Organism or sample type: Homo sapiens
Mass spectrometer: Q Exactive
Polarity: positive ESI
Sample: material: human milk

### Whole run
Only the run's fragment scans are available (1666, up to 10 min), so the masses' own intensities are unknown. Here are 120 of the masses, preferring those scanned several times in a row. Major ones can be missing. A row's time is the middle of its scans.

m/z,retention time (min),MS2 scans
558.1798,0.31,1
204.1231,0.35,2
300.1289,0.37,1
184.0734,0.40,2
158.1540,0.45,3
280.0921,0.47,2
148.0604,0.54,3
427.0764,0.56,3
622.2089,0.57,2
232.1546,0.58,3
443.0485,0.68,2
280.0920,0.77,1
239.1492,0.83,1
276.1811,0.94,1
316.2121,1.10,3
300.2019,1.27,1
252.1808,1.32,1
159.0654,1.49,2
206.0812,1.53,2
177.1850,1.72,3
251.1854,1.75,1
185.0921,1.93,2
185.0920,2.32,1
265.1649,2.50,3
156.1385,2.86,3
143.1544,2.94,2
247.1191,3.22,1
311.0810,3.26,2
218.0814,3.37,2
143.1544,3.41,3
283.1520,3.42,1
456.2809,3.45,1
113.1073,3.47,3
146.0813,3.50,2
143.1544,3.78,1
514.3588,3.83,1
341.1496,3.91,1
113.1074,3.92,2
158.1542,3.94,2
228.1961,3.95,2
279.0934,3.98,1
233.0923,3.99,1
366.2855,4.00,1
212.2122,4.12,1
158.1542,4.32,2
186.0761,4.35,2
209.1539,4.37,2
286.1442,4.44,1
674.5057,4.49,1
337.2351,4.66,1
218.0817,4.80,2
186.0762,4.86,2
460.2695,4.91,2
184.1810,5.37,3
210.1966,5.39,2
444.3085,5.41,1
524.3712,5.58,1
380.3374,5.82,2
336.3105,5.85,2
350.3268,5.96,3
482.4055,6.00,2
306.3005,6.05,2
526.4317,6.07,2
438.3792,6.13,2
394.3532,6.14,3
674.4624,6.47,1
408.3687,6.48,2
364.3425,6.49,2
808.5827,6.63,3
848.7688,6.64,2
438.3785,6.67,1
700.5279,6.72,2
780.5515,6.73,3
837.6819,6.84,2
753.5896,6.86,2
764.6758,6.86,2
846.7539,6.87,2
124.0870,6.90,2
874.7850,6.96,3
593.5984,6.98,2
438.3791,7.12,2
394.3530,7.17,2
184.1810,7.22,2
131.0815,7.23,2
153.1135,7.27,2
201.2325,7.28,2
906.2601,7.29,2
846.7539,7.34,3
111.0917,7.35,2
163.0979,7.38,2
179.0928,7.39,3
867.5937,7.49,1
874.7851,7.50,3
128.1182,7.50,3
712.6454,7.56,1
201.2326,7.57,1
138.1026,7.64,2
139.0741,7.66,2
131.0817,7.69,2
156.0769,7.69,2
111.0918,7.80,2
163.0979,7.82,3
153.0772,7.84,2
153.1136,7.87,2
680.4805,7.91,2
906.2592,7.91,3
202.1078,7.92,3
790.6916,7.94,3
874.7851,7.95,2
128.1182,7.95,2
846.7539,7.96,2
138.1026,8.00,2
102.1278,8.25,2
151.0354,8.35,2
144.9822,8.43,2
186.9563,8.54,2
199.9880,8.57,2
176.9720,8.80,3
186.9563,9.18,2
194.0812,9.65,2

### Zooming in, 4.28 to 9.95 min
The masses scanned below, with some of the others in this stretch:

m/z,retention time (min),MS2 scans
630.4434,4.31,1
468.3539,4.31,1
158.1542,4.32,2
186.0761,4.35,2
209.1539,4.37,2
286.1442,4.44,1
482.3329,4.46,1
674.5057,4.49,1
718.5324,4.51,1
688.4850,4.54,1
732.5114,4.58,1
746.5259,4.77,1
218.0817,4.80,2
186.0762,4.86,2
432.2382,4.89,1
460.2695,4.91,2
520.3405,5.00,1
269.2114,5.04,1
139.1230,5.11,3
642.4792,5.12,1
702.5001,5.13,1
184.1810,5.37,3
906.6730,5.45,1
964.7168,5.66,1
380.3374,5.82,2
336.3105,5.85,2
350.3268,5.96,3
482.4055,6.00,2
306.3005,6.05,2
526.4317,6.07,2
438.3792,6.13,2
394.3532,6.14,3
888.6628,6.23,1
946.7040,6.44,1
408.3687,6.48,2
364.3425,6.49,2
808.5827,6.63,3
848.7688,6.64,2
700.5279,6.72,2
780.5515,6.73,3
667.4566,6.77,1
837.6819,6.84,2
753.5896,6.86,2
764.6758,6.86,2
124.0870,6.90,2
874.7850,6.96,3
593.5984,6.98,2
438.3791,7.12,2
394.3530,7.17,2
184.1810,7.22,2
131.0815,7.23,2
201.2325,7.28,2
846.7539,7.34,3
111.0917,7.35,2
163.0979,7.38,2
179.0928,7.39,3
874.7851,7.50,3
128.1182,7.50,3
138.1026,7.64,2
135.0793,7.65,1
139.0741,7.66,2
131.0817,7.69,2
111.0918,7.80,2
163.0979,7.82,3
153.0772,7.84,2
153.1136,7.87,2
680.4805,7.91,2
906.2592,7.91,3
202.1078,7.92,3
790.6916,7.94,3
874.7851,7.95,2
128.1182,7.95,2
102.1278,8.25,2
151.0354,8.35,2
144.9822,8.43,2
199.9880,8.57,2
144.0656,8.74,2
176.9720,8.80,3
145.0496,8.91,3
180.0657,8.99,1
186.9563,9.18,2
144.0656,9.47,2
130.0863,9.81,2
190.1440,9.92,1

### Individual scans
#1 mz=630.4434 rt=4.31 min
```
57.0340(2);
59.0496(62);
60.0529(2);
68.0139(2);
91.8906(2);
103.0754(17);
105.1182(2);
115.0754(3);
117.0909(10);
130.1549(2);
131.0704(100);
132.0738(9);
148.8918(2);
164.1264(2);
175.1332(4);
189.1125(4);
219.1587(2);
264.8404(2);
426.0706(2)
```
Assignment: Likely formula C30H60O12 ([M+NH4]+, ion C30H64NO12+).
Peak formulas, by exact mass: 59.0496 C3H7O+; 103.0754 C5H11O2+; 117.0909 C6H13O2+; 131.0704 C6H11O3+; 175.1332 C9H19O3+
Candidates for C30H60O12 [M+NH4]+, with the chance of each: CC(O)COC(C)COC(C)COC(C)COC(C)COC(C)COC(C)COC(C)COC(C)COC(C)C(=O)O (in silico): 0.11; CC(O)COC(C)COC(C)COC(C)COC(C)COC(C)COC(C)COC(C)COC(C)COCCC(=O)O: 0.04; something else: 0.85

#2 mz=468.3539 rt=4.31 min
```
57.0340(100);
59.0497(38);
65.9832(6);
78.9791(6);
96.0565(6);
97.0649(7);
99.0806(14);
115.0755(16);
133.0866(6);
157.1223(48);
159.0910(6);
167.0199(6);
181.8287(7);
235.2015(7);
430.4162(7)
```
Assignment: Likely formula C23H46O8 ([M+NH4]+, ion C23H50NO8+). Likely class: Organooxygen compounds.
Peak formulas, by exact mass: 57.0340 C3H5O+; 59.0497 C3H7O+; 97.0649 C6H9O+; 99.0806 C6H11O+; 115.0755 C6H11O2+; 133.0866 C6H13O3+; 157.1223 C9H17O2+

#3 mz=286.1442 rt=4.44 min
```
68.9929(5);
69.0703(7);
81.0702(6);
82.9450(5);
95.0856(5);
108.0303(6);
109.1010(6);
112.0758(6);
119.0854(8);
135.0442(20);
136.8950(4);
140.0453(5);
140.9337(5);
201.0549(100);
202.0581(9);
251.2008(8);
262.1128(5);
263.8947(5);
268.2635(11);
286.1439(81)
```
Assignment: The ion is C17H20NO3+.
Peak formulas, by exact mass: 69.0703 C5H9+; 81.0702 C6H9+; 95.0856 C7H11+; 109.1010 C8H13+; 112.0758 C6H10NO+; 119.0854 C9H11+; 135.0442 C8H7O2+; 201.0549 C12H9O3+ loss of C5H11N; 286.1439 precursor

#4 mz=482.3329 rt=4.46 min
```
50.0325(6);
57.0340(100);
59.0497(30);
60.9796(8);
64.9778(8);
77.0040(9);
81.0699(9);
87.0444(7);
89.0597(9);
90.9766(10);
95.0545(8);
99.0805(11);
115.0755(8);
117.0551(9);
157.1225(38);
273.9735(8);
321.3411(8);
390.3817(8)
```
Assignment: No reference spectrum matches. Ranked ion formulas (unconfirmed): C23H48NO9+, score 0.69. If right, neutral C23H44O9, [M+NH4]+. Assuming C23H48NO9+: fragment formulas: 157.1225 C9H17O2+, 117.0551 C5H9O3+, 115.0755 C6H11O2+, 99.0805 C6H11O+, 89.0597 C4H9O2+, 87.0444 C4H7O2+, 81.0699 C6H9+, 59.0497 C3H7O+, 57.0340 C3H5O+.

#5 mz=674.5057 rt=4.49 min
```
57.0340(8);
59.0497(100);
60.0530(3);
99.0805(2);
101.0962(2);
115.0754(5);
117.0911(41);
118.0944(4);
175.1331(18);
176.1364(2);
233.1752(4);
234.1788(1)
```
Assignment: [M+NH4]+ of C33H68O12: PPG (11), CC(O)COC(C)COC(C)COC(C)COC(C)COC(C)COC(C)COC(C)COC(C)COC(C)COC(C)CO.
Peak formulas, by exact mass: 57.0340 C3H5O+; 59.0497 C3H7O+; 115.0754 C6H11O2+; 117.0911 C6H13O2+; 175.1331 C9H19O3+; 233.1752 C12H25O4+
Candidates for C33H68O12 [M+NH4]+, with the chance of each: PPG (11), CC(O)COC(C)COC(C)COC(C)COC(C)COC(C)COC(C)COC(C)COC(C)COC(C)COC(C)CO: 0.94; something else: 0.06

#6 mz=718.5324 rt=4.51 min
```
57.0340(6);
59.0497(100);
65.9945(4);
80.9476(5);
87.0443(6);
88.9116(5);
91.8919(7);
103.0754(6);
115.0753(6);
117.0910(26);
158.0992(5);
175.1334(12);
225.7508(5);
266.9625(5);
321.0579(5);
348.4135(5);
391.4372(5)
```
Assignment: Likely formula C35H72O13 ([M+NH4]+, ion C35H76NO13+).
Peak formulas, by exact mass: 57.0340 C3H5O+; 59.0497 C3H7O+; 87.0443 C4H7O2+; 103.0754 C5H11O2+; 115.0753 C6H11O2+; 117.0910 C6H13O2+; 175.1334 C9H19O3+
Candidates for C35H72O13 [M+NH4]+, with the chance of each: CC(O)COC(C)COC(C)COC(C)COC(C)COC(C)COC(C)COC(C)COC(C)COC(C)COC(C)COCCO (in silico): 0.11; CC(CO)OCC(C)OCC(C)OCC(C)OCC(C)OCC(C)OCC(C)OCC(C)OCC(C)OCC(C)OCC(C)OCCO (in silico): 0.09; something else: 0.80

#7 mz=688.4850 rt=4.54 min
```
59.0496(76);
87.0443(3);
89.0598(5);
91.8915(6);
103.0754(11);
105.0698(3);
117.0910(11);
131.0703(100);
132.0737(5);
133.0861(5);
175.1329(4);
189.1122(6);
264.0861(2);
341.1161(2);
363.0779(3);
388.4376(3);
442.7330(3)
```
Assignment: Likely formula C33H66O13 ([M+NH4]+, ion C33H70NO13+). Likely class: Organooxygen compounds.
Peak formulas, by exact mass: 59.0496 C3H7O+; 89.0598 C4H9O2+; 103.0754 C5H11O2+; 117.0910 C6H13O2+; 131.0703 C6H11O3+; 133.0861 C6H13O3+; 175.1329 C9H19O3+; 189.1122 C9H17O4+
Candidates for C33H66O13 [M+NH4]+, with the chance of each: CC(O)COC(C)COC(C)COC(C)COC(C)COC(C)COC(C)COC(C)COC(C)COC(C)COC(C)C(=O)O (in silico): 0.10; CC(O)COC(C)COC(C)COC(C)COC(C)COC(C)COC(C)COC(C)COC(C)COC(C)COCCC(=O)O: 0.08; something else: 0.82

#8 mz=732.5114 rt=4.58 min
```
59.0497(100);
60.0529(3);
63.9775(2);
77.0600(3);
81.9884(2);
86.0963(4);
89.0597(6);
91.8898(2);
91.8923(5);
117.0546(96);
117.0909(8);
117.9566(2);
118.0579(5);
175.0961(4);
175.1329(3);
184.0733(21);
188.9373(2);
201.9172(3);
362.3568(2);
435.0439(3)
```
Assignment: Ion formula probably C35H74NO14+.
Peak formulas, by exact mass: 59.0497 C3H7O+; 89.0597 C4H9O2+; 117.0546 C5H9O3+; 117.0909 C6H13O2+
Candidates for C35H70O14 [M+NH4]+, with the chance of each: CC(O)COC(C)COC(C)COC(C)COC(C)COC(C)COC(C)COC(C)COC(C)COC(C)COC(C)COCC(=O)O (in silico): 0.10; something else: 0.90

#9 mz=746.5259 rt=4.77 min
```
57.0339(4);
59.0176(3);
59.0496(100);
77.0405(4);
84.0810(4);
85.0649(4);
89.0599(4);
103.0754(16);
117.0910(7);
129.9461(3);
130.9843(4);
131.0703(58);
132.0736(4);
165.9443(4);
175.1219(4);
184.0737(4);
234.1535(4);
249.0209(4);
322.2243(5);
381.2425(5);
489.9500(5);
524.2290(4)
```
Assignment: Likely formula C36H72O14 ([M+NH4]+, ion C36H76NO14+). Likely class: Organooxygen compounds.
Peak formulas, by exact mass: 57.0339 C3H5O+; 59.0496 C3H7O+; 85.0649 C5H9O+; 103.0754 C5H11O2+; 117.0910 C6H13O2+; 131.0703 C6H11O3+; 381.2425 C25H33O3+
Candidates for C36H72O14 [M+NH4]+, with the chance of each: CC(O)COC(C)COC(C)COC(C)COC(C)COC(C)COC(C)COC(C)COC(C)COC(C)COC(C)COCCC(=O)O: 0.15; something else: 0.85

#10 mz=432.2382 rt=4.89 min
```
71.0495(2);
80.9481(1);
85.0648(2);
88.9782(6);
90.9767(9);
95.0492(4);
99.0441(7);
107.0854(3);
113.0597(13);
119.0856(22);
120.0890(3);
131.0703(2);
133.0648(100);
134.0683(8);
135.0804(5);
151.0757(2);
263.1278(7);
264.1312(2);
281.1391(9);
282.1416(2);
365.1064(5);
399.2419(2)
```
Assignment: Likely formula C24H30O6 ([M+NH4]+, ion C24H34NO6+).
Peak formulas, by exact mass: 99.0441 C5H7O2+; 113.0597 C6H9O2+; 119.0856 C9H11+; 133.0648 C9H9O+; 135.0804 C9H11O+; 263.1278 C15H19O4+; 281.1391 C15H21O5+
Candidates for C24H30O6 [M+NH4]+, with the chance of each: Dimethyldibenzylidene sorbitol, Cc1ccc(C2OC3COC(c4ccc(C)c(C)c4)OC3C(C(O)CO)O2)cc1C: 0.22; Cc1ccc(C2OCC(C(O)C(O)C3COC(c4ccc(C)c(C)c4)O3)O2)cc1C: 0.07; CCc1ccc(C2OC3COC(c4ccc(CC)cc4)OC3C(C(O)CO)O2)cc1: 0.06; Cc1cc(C)cc(C2OC3COC(c4cc(C)cc(C)c4)OC3C(C(O)CO)O2)c1: 0.05; something else: 0.60

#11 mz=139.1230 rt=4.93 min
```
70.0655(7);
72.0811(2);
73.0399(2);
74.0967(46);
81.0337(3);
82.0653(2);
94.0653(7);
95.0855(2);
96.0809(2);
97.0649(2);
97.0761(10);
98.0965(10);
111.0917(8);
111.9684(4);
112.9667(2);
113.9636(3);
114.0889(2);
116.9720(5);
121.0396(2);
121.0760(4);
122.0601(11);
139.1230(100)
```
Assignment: The ion is C8H15N2+.
Peak formulas, by exact mass: 70.0655 C4H8N+ loss of C4H7N; 72.0811 C4H10N+ loss of C4H5N; 74.0967 C4H12N+ loss of C4H3N; 94.0653 C6H8N+ loss of C2H7N; 96.0809 C6H10N+ loss of C2H5N; 97.0761 C5H9N2+ loss of C3H6; 98.0965 C6H12N+ loss of C2H3N; 111.0917 C6H11N2+ loss of C2H4; 139.1230 precursor

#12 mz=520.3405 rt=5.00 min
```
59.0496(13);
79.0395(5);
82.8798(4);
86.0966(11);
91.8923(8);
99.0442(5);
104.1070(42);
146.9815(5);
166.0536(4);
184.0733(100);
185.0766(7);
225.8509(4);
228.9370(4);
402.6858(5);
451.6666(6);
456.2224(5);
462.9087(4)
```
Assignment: Tentatively the lipid LPC 18:2 (C26H50NO7P, [M+H]+).
Peak formulas, by exact mass: 59.0496 C3H7O+; 79.0395 C2H7O3+; 86.0966 C5H12N+; 99.0442 C5H7O2+; 104.1070 C5H14NO+; 184.0733 C5H15NO4P+

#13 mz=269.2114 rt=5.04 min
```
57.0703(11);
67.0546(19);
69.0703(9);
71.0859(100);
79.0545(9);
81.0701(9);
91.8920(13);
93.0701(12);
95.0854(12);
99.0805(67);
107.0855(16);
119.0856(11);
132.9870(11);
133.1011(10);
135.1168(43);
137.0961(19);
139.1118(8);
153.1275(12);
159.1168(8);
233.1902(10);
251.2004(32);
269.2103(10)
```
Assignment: The ion is C16H29O3+.
Peak formulas, by exact mass: 57.0703 C4H9+; 67.0546 C5H7+; 69.0703 C5H9+; 71.0859 C5H11+; 79.0545 C6H7+; 81.0701 C6H9+; 93.0701 C7H9+; 95.0854 C7H11+; 99.0805 C6H11O+; 107.0855 C8H11+; 119.0856 C9H11+; 133.1011 C10H13+; 135.1168 C10H15+; 137.0961 C9H13O+; 139.1118 C9H15O+; 153.1275 C10H17O+; 233.1902 C16H25O+ loss of 2 H2O; 251.2004 C16H27O2+ loss of H2O; 269.2103 precursor

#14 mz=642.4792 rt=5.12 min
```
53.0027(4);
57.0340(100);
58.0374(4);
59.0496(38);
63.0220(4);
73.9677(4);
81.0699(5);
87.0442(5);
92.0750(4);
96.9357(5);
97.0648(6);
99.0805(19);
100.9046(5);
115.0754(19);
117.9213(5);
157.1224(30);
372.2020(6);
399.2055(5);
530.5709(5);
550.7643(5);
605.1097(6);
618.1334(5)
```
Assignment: Likely formula C32H64O11 ([M+NH4]+, ion C32H68NO11+). Likely class: Organooxygen compounds.
Peak formulas, by exact mass: 53.0027 C3HO+; 57.0340 C3H5O+; 59.0496 C3H7O+; 81.0699 C6H9+; 87.0442 C4H7O2+; 97.0648 C6H9O+; 99.0805 C6H11O+; 115.0754 C6H11O2+; 157.1224 C9H17O2+
Candidates for C32H64O11 [M+NH4]+, with the chance of each: C=COC(C)COC(C)COC(C)COC(C)COC(C)COC(C)COC(C)COC(C)COC(C)COC(C)CO: 0.30; C=CCOC(C)COC(C)COC(C)COC(C)COC(C)COC(C)COC(C)COC(C)COC(C)COCCO (in silico): 0.05; C=COCC(C)OCC(C)OCC(C)OCC(C)OCC(C)OCC(C)OCC(C)OCC(C)OCC(C)OCC(C)O (in silico): 0.04; something else: 0.61

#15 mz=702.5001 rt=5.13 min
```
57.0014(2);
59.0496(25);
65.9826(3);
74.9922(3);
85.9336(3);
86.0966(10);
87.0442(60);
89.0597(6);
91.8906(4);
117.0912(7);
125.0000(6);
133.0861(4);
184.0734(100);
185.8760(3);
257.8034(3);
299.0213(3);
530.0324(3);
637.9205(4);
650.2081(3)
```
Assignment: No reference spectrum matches. No confident formula. By mass alone: 117.0912 C6H13O2+, 89.0597 C4H9O2+, 87.0442 C4H7O2+, 86.0966 C5H12N+, 59.0496 C3H7O+.

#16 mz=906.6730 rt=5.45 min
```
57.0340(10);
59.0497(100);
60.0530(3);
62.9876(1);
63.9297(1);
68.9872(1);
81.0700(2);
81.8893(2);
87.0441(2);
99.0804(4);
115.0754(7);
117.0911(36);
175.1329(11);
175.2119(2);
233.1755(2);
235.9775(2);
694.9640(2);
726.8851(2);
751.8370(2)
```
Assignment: Likely CC(O)COC(C)COC(C)COC(C)COC(C)COC(C)COC(C)COC(C)COC(C)COC(C)COC(C)COC(C)COC(C)COC(C)COC(C)CO (C45H92O16, [M+NH4]+). Likely class: Organooxygen compounds.
Peak formulas, by exact mass: 57.0340 C3H5O+; 59.0497 C3H7O+; 115.0754 C6H11O2+; 117.0911 C6H13O2+; 175.1329 C9H19O3+
Candidates for C45H92O16 [M+NH4]+, with the chance of each: CC(O)COC(C)COC(C)COC(C)COC(C)COC(C)COC(C)COC(C)COC(C)COC(C)COC(C)COC(C)COC(C)COC(C)COC(C)CO: 0.77; something else: 0.23

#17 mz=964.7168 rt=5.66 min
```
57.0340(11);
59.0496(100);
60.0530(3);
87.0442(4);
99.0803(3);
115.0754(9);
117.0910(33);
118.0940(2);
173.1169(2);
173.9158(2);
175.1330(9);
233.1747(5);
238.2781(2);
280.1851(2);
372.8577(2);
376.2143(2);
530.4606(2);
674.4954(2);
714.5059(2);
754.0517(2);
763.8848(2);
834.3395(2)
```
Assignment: Likely CC(O)COC(C)COC(C)COC(C)COC(C)COC(C)COC(C)COC(C)COC(C)COC(C)COC(C)COC(C)COC(C)COC(C)COC(C)COC(C)CO (C48H98O17, [M+NH4]+).
Peak formulas, by exact mass: 57.0340 C3H5O+; 59.0496 C3H7O+; 115.0754 C6H11O2+; 117.0910 C6H13O2+; 175.1330 C9H19O3+; 233.1747 C12H25O4+
Candidates for C48H98O17 [M+NH4]+, with the chance of each: CC(O)COC(C)COC(C)COC(C)COC(C)COC(C)COC(C)COC(C)COC(C)COC(C)COC(C)COC(C)COC(C)COC(C)COC(C)COC(C)CO: 0.73; something else: 0.27

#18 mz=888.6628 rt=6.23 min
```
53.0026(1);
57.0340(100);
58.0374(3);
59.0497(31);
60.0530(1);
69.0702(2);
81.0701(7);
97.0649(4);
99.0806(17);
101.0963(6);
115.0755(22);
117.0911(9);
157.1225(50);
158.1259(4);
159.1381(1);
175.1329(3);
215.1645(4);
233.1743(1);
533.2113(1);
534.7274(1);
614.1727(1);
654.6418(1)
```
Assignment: Ion formula probably C45H94NO15+.
Peak formulas, by exact mass: 57.0340 C3H5O+; 59.0497 C3H7O+; 81.0701 C6H9+; 99.0806 C6H11O+; 101.0963 C6H13O+; 115.0755 C6H11O2+; 117.0911 C6H13O2+; 157.1225 C9H17O2+
Candidates for C45H90O15 [M+NH4]+, with the chance of each: C=CCOC(C)COC(C)COC(C)COC(C)COC(C)COC(C)COC(C)COC(C)COC(C)COC(C)COC(C)COC(C)COC(C)COC(C)CO (in silico): 0.10; something else: 0.90

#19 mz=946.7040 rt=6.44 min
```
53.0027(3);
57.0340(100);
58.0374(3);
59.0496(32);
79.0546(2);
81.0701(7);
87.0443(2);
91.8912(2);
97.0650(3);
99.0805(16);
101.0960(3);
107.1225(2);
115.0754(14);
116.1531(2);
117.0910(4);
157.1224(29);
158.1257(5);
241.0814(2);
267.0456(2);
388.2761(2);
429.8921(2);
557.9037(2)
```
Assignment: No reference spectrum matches. No confident formula. By mass alone: 157.1224 C9H17O2+, 115.0754 C6H11O2+, 99.0805 C6H11O+, 81.0701 C6H9+, 59.0496 C3H7O+, 57.0340 C3H5O+.

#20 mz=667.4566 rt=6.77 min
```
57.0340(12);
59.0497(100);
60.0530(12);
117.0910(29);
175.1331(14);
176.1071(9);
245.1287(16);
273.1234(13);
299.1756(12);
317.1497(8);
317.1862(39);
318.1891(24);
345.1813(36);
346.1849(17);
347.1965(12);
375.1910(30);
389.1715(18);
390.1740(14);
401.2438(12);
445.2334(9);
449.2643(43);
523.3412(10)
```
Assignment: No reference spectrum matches. No confident formula. By mass alone: 117.0910 C6H13O2+.

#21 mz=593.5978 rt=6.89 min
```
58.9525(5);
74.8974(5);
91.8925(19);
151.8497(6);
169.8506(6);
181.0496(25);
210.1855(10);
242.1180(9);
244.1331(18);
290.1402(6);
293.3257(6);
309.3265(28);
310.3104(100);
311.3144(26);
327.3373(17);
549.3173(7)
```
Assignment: Likely CCCCCCCCCCCCCCCCCC(=O)NCCNC(=O)CCCCCCCCCCCCCCCCC or a close isomer (C38H76N2O2, [M+H]+). Likely class: Fatty Acyls.
Peak formulas, by exact mass: 210.1855 C13H24NO+; 309.3265 C20H41N2+; 310.3104 C20H40NO+; 327.3373 C20H43N2O+

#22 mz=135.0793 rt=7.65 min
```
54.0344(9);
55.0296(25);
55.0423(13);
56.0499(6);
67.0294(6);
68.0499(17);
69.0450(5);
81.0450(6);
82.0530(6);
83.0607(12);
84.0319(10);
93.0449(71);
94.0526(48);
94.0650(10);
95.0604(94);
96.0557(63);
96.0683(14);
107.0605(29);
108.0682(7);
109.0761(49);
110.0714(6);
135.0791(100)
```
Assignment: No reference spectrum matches. No confident formula. By mass alone: 107.0605 C6H7N2+, 96.0557 C4H6N3+, 95.0604 C5H7N2+, 94.0650 C6H8N+, 93.0449 C5H5N2+, 81.0450 C4H5N2+, 69.0450 C3H5N2+, 68.0499 C4H6N+, 67.0294 C3H3N2+.

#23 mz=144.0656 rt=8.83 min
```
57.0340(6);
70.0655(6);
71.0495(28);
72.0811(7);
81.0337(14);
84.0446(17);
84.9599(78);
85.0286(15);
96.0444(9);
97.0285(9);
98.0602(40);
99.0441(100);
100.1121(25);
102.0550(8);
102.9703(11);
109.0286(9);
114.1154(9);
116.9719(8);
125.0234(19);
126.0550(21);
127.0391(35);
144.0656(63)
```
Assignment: The ion is C6H10NO3+.
Peak formulas, by exact mass: 57.0340 C3H5O+ loss of C3H5NO2; 70.0655 C4H8N+ loss of C2H2O3; 71.0495 C4H7O+ loss of C2H3NO2; 72.0811 C4H10N+ loss of C2O3; 81.0337 C5H5O+ loss of CH5NO2; 84.0446 C4H6NO+ loss of C2H4O2; 85.0286 C4H5O2+ loss of C2H5NO; 96.0444 C5H6NO+ loss of CH4O2; 97.0285 C5H5O2+ loss of CH5NO; 98.0602 C5H8NO+ loss of CH2O2; 99.0441 C5H7O2+ loss of CH3NO; 102.0550 C4H8NO2+ loss of C2H2O; 109.0286 C6H5O2+ loss of H2O + NH3; 126.0550 C6H8NO2+ loss of H2O; 127.0391 C6H7O3+ loss of NH3; 144.0656 precursor

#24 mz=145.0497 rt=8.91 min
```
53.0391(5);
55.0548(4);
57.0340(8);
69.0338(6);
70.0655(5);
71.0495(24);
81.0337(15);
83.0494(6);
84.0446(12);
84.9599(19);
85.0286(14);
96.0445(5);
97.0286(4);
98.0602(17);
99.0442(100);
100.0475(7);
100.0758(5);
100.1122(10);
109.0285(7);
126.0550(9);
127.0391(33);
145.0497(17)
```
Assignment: The ion is C6H9O4+.
Peak formulas, by exact mass: 53.0391 C4H5+ loss of C2H4O4; 55.0548 C4H7+ loss of C2H2O4; 57.0340 C3H5O+ loss of C3H4O3; 69.0338 C4H5O+ loss of C2H4O3; 71.0495 C4H7O+ loss of C2H2O3; 81.0337 C5H5O+ loss of CH2O2 + H2O; 83.0494 C5H7O+ loss of CH2O3; 85.0286 C4H5O2+ loss of C2H4O2; 97.0286 C5H5O2+ loss of CH4O2; 99.0442 C5H7O2+ loss of CH2O2; 109.0285 C6H5O2+ loss of 2 H2O; 127.0391 C6H7O3+ loss of H2O; 145.0497 precursor

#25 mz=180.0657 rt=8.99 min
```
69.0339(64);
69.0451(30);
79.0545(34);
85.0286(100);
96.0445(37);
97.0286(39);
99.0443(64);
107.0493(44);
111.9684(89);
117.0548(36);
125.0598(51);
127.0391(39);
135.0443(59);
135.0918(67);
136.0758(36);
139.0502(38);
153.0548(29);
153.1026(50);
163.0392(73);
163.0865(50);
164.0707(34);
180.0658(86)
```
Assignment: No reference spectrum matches. No confident formula. Neutral losses: NH3 to 163.0392, HCN to 153.0548, CO2 to 136.0758, CH3NO to 135.0443. By mass alone: 153.0548 C8H9O3+, 139.0502 C6H7N2O2+, 136.0758 C8H10NO+, 127.0391 C6H7O3+, 125.0598 C7H9O2+, 107.0493 C7H7O+, 99.0443 C5H7O2+, 97.0286 C5H5O2+, 96.0445 C5H6NO+, 85.0286 C4H5O2+, 79.0545 C6H7+, 69.0451 C3H5N2+, 69.0339 C4H5O+. Possible markers: 136.0758 (tyrosine immonium).

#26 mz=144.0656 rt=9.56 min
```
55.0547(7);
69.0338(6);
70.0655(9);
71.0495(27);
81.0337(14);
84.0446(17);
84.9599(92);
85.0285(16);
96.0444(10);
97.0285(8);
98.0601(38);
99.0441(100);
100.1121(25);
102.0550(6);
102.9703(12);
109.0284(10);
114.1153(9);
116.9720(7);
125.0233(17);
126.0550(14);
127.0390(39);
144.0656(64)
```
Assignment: The ion is C6H10NO3+.
Peak formulas, by exact mass: 55.0547 C4H7+ loss of C2H3NO3; 69.0338 C4H5O+ loss of C2H5NO2; 70.0655 C4H8N+ loss of C2H2O3; 71.0495 C4H7O+ loss of C2H3NO2; 81.0337 C5H5O+ loss of CH5NO2; 84.0446 C4H6NO+ loss of C2H4O2; 85.0285 C4H5O2+ loss of C2H5NO; 96.0444 C5H6NO+ loss of CH4O2; 97.0285 C5H5O2+ loss of CH5NO; 98.0601 C5H8NO+ loss of CH2O2; 99.0441 C5H7O2+ loss of CH3NO; 102.0550 C4H8NO2+ loss of C2H2O; 109.0284 C6H5O2+ loss of H2O + NH3; 126.0550 C6H8NO2+ loss of H2O; 127.0390 C6H7O3+ loss of NH3; 144.0656 precursor

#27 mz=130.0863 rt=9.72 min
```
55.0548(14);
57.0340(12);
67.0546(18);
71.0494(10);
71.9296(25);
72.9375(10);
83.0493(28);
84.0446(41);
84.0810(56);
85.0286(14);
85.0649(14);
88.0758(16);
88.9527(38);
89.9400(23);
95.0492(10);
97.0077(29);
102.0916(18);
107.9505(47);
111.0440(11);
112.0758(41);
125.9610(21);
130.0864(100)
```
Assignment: The ion is C6H12NO2+.
Peak formulas, by exact mass: 55.0548 C4H7+ loss of C2H5NO2; 57.0340 C3H5O+ loss of C3H7NO; 67.0546 C5H7+ loss of CH5NO2; 71.0494 C4H7O+ loss of C2H5NO; 83.0493 C5H7O+ loss of CH5NO; 84.0446 C4H6NO+ loss of C2H6O; 84.0810 C5H10N+ loss of CH2O2; 85.0286 C4H5O2+ loss of C2H7N; 85.0649 C5H9O+ loss of CH3NO; 88.0758 C4H10NO+ loss of C2H2O; 95.0492 C6H7O+ loss of H2O + NH3; 102.0916 C5H12NO+ loss of CO; 112.0758 C6H10NO+ loss of H2O; 130.0864 precursor
Candidates, with the chance of each: Nipecotic acid, O=C(O)C1CCCNC1 as [M+H]+: 0.20; Afegostat, OCC1CNCC(O)C1O as [M+H-H2O]+: 0.13; 3-(1-hydroxyethyl)pyrrolidin-2-one, CC(O)C1CCNC1=O as [M+H]+: 0.03; something else: 0.64

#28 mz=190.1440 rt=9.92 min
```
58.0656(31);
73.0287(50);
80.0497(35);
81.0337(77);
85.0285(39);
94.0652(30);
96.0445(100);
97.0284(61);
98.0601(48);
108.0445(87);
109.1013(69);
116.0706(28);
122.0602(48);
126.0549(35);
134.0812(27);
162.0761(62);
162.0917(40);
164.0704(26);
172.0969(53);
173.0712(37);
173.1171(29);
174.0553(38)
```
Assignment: The ion is C9H20NO3+.
Peak formulas, by exact mass: 73.0287 C3H5O2+; 81.0337 C5H5O+; 85.0285 C4H5O2+; 97.0284 C5H5O2+; 109.1013 C8H13+; 173.1171 C9H17O3+ loss of NH3

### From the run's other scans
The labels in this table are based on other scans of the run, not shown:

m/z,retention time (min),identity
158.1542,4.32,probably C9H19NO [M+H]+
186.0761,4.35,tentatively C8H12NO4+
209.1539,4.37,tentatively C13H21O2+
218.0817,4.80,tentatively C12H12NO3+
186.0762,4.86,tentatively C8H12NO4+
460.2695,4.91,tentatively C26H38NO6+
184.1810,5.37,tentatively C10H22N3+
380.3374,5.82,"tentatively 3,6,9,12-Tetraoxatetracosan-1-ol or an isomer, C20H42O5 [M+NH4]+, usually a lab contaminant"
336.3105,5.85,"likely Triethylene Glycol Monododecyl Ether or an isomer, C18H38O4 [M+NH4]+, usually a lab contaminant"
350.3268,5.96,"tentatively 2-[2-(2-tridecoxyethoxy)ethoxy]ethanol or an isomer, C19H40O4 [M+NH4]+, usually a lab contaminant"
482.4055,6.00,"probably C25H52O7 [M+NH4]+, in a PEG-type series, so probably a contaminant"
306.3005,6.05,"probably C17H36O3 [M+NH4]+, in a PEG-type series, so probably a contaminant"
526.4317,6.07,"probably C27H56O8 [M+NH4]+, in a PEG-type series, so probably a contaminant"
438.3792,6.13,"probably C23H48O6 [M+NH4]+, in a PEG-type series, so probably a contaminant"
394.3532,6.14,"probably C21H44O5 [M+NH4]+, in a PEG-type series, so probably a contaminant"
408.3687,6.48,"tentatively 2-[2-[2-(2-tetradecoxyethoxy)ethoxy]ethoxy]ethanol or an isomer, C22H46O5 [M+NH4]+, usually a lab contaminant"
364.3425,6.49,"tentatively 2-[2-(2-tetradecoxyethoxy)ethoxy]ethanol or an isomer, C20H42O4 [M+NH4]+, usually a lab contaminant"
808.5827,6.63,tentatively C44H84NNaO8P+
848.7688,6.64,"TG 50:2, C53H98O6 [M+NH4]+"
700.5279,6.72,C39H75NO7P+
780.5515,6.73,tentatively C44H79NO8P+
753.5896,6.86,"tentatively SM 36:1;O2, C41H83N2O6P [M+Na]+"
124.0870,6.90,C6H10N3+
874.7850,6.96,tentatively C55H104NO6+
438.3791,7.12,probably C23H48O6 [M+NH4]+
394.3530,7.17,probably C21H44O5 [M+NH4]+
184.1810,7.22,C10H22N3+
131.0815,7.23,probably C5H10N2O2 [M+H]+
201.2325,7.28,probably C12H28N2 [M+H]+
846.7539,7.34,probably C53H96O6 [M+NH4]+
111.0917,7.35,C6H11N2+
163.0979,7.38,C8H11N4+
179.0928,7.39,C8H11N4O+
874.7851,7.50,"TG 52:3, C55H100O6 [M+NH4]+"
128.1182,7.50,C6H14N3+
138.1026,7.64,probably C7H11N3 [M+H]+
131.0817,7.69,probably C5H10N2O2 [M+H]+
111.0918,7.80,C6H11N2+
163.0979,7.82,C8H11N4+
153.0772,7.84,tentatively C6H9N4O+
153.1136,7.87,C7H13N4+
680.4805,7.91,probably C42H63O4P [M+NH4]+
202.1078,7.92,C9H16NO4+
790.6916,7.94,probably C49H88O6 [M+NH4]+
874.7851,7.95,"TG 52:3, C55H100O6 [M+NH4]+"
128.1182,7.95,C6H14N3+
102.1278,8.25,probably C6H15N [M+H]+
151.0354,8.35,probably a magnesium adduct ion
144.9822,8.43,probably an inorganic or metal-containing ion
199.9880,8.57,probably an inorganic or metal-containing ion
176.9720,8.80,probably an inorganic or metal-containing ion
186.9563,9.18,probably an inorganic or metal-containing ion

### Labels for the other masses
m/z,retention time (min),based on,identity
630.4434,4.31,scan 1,probably C30H60O12 [M+NH4]+
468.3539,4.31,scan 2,probably C23H46O8 [M+NH4]+
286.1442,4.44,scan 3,C17H20NO3+
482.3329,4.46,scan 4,unknown
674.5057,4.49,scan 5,"PPG (11), C33H68O12 [M+NH4]+, usually a lab contaminant"
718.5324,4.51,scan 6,probably C35H72O13 [M+NH4]+
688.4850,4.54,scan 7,probably C33H66O13 [M+NH4]+
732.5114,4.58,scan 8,tentatively C35H74NO14+
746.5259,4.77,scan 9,probably C36H72O14 [M+NH4]+
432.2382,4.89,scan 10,probably C24H30O6 [M+NH4]+
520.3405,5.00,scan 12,"tentatively LPC 18:2, C26H50NO7P [M+H]+"
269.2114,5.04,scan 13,C16H29O3+
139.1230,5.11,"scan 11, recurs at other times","C8H15N2+ (perhaps background, or a peak's tail)"
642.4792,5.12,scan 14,probably C32H64O11 [M+NH4]+
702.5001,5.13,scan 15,unknown
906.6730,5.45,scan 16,"likely CC(O)COC(C)COC(C)COC(C)COC(C)COC(C)COC(C)COC(C)COC(C)COC(C)COC(C)COC(C)COC(C)COC(C)COC(C)CO, C45H92O16 [M+NH4]+, usually a lab contaminant"
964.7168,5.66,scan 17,"likely CC(O)COC(C)COC(C)COC(C)COC(C)COC(C)COC(C)COC(C)COC(C)COC(C)COC(C)COC(C)COC(C)COC(C)COC(C)COC(C)CO, C48H98O17 [M+NH4]+, usually a lab contaminant"
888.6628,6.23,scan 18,tentatively C45H94NO15+
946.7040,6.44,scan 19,unknown
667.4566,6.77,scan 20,unknown
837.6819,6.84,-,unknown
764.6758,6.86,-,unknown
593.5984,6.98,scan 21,"likely CCCCCCCCCCCCCCCCCC(=O)NCCNC(=O)CCCCCCCCCCCCCCCCC or an isomer, C38H76N2O2 [M+H]+, usually a lab contaminant"
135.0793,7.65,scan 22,unknown
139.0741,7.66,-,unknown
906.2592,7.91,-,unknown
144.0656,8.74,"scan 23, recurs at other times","C6H10NO3+ (perhaps background, or a peak's tail)"
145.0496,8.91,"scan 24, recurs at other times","C6H9O4+ (perhaps background, or a peak's tail)"
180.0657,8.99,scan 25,unknown
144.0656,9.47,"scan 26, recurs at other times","C6H10NO3+ (perhaps background, or a peak's tail)"
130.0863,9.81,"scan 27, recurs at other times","C6H12NO2+ (perhaps background, or a peak's tail)"
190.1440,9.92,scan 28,C9H20NO3+